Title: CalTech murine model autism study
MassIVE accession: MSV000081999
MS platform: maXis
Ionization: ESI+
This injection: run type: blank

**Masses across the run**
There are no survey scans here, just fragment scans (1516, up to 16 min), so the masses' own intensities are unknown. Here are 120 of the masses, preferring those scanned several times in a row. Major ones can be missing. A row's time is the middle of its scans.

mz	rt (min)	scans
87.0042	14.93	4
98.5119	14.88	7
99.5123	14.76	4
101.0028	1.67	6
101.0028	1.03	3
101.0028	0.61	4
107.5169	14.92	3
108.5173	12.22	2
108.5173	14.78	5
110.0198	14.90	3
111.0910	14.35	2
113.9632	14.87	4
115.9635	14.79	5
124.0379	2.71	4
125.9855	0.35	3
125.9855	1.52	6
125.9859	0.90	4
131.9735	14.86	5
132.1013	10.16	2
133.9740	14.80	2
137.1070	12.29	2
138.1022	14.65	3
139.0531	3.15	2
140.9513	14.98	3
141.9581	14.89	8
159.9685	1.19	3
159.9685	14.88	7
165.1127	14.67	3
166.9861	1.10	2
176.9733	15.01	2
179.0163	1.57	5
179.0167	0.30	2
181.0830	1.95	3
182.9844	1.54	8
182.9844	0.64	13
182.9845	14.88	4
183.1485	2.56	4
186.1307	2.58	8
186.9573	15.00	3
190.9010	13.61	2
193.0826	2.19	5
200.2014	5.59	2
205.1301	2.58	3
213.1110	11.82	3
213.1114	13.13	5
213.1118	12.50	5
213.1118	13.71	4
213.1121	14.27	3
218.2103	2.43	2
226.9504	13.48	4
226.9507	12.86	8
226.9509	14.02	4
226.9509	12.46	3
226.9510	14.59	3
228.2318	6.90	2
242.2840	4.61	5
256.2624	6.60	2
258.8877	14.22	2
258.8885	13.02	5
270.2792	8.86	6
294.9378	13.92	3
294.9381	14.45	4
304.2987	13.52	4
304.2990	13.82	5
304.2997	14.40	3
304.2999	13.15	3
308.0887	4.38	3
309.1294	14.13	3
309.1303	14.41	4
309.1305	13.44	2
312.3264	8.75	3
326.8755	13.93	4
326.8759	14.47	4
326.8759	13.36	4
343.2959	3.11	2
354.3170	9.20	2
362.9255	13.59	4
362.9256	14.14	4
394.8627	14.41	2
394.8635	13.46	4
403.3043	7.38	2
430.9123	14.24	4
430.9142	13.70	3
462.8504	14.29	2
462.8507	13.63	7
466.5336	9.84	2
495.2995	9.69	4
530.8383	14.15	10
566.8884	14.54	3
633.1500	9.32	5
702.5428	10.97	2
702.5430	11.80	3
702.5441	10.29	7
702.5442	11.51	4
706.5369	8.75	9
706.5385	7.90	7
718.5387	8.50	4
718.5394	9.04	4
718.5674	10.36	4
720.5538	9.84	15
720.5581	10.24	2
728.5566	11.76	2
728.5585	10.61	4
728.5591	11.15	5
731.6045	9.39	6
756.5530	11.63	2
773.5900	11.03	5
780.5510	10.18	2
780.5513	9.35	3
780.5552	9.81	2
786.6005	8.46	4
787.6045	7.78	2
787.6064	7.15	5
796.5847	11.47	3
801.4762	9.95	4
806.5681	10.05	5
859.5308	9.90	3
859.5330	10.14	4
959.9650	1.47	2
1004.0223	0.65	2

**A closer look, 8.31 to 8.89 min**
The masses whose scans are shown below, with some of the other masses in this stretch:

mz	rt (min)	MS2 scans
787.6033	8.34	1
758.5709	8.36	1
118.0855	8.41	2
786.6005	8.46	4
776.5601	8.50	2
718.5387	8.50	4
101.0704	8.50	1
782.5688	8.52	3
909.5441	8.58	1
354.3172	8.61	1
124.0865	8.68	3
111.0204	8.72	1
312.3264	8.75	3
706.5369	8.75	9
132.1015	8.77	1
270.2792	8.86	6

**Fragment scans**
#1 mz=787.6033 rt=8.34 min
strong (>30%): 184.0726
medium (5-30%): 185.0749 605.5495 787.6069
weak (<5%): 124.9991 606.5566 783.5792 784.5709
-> The ion is C44H85NO8P+. Estimated probability 0.94. Class: Glycerophospholipids. The selected precursor is its M+1 isotope peak.

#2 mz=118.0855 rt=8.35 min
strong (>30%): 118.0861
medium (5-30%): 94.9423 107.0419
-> Best ion formula, uncertain: C5H12NO2+. A better scan would help confirm this.

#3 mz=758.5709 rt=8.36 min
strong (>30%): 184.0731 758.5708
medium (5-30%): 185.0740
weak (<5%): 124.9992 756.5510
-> A weak lead: PC 34:2, C42H80NO8P, [M+H]+. Estimated probability 0.54.
Annotated peaks:
  m/z 184.0731 C5H15NO4P+
  m/z 758.5708 C42H81NO8P+ (precursor)

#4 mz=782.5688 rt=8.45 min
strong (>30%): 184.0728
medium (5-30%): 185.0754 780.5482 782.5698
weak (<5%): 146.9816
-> Best ion formula, uncertain: C44H81NO8P+. Estimated probability 0.70. Class: Glycerophospholipids.
Annotated peaks:
  m/z 184.0728 C5H15NO4P+
  m/z 782.5698 C44H81NO8P+ (precursor)

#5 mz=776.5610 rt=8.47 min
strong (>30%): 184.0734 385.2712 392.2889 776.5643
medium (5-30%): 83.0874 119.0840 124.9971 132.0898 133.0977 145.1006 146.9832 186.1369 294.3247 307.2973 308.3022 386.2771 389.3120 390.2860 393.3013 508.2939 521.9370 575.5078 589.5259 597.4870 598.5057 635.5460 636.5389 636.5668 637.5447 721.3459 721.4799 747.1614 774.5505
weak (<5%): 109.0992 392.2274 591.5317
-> Best ion formula, uncertain: C45H79NO7P+. Estimated probability 0.88. Class: Glycerophospholipids.
Annotated peaks:
  m/z 119.0840 C9H11+
  m/z 145.1006 C11H13+
  m/z 146.9832 C4H4O4P+
  m/z 184.0734 C5H15NO4P+
  m/z 307.2973 C21H39O+
  m/z 392.2889 C20H43NO4P+
  m/z 591.5317 C38H71O4+ (C7H8NO3P lost)
  m/z 776.5643 C45H79NO7P+ (precursor)

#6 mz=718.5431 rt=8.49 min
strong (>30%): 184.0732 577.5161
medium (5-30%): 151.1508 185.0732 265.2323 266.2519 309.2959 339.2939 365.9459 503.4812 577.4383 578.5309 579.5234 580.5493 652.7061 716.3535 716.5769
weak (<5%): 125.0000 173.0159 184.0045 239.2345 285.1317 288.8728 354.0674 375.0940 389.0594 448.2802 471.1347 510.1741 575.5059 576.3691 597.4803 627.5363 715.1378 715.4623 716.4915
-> Best ion formula, uncertain: C39H77NO8P+. Estimated probability 0.80. Class: Glycerophospholipids.
Annotated peaks:
  m/z 184.0732 C5H15NO4P+
  m/z 239.2345 C16H31O+
  m/z 448.2802 C22H43NO6P+
  m/z 503.4812 C34H63O2+
  m/z 575.5059 C37H67O4+
  m/z 576.3691 C29H55NO8P+ (C10H22 lost)
  m/z 577.5161 C37H69O4+ (C2H8NO4P lost)
  m/z 597.4803 C32H70O7P+ (C7H7NO lost)

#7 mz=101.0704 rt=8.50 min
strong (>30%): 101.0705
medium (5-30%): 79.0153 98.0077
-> Best ion formula, uncertain: C4H9N2O+. A better scan would help confirm this.

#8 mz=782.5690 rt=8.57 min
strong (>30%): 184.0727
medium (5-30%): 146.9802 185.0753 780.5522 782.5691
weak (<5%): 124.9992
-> Best ion formula, uncertain: C44H81NO8P+. Estimated probability 0.70. Class: Glycerophospholipids.
Annotated peaks:
  m/z 184.0727 C5H15NO4P+
  m/z 782.5691 C44H81NO8P+ (precursor)

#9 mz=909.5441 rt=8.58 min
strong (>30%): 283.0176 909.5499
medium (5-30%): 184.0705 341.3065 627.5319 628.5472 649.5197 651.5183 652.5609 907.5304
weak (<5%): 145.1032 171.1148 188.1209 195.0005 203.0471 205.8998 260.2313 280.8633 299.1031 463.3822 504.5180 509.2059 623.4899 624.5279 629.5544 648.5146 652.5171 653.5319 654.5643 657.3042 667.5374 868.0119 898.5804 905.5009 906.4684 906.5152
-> Likely the lipid PI 38:4 (C47H83O13P, [M+Na]+). Estimated probability 0.75.
Annotated peaks:
  m/z 283.0176 C6H13NaO9P+
  m/z 341.3065 C21H41O3+
  m/z 909.5499 C47H83NaO13P+ (precursor)

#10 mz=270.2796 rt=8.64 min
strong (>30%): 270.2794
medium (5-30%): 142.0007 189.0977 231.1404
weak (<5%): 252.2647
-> Best ion formula, uncertain: C17H36NO+.

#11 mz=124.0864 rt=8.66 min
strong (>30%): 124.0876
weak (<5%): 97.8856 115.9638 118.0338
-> Best ion formula, uncertain: C6H10N3+.

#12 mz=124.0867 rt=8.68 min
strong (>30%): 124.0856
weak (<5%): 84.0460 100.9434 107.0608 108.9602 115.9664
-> C6H10N3+; most likely C6H9N3 as [M+H]+. No structure assigned.

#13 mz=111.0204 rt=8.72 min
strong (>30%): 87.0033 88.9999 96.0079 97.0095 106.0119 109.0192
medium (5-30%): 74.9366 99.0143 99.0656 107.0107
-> No annotation.

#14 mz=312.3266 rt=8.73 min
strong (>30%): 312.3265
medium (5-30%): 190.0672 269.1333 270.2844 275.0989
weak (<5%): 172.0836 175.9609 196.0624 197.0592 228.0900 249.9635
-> Best ion formula, uncertain: C20H42NO+. A better scan would help confirm this.

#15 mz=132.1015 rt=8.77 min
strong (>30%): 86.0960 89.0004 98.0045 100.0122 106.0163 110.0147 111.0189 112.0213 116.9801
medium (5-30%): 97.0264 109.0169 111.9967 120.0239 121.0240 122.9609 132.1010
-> C6H14NO2+; most likely C6H13NO2 as [M+H]+. No structure assigned. Some main peaks are unassigned, so the spectrum may be mixed.

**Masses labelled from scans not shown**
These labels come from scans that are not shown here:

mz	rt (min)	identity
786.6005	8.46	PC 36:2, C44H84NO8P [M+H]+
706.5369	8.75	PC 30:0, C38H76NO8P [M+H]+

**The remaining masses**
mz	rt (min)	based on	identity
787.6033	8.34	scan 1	perhaps an isotope peak of C44H85NO8P+
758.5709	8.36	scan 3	tentatively PC 34:2, C42H80NO8P [M+H]+
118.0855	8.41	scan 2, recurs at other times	tentatively C5H12NO2+ (perhaps background, or a peak's tail)
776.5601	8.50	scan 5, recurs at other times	tentatively C45H79NO7P+ (perhaps background, or a peak's tail)
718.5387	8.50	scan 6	tentatively C39H77NO8P+
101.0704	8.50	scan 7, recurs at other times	tentatively C4H9N2O+ (perhaps background, or a peak's tail)
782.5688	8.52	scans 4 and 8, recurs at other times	tentatively C44H81NO8P+ (perhaps background, or a peak's tail)
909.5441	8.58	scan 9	likely PI 38:4, C47H83O13P [M+Na]+
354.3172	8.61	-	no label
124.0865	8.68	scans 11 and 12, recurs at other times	probably C6H9N3 [M+H]+ (perhaps background, or a peak's tail)
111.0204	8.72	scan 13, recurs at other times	no label (perhaps background, or a peak's tail)
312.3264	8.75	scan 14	tentatively C20H42NO+
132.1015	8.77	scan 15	probably C6H13NO2 [M+H]+ (the spectrum may be mixed)
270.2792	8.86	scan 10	tentatively C17H36NO+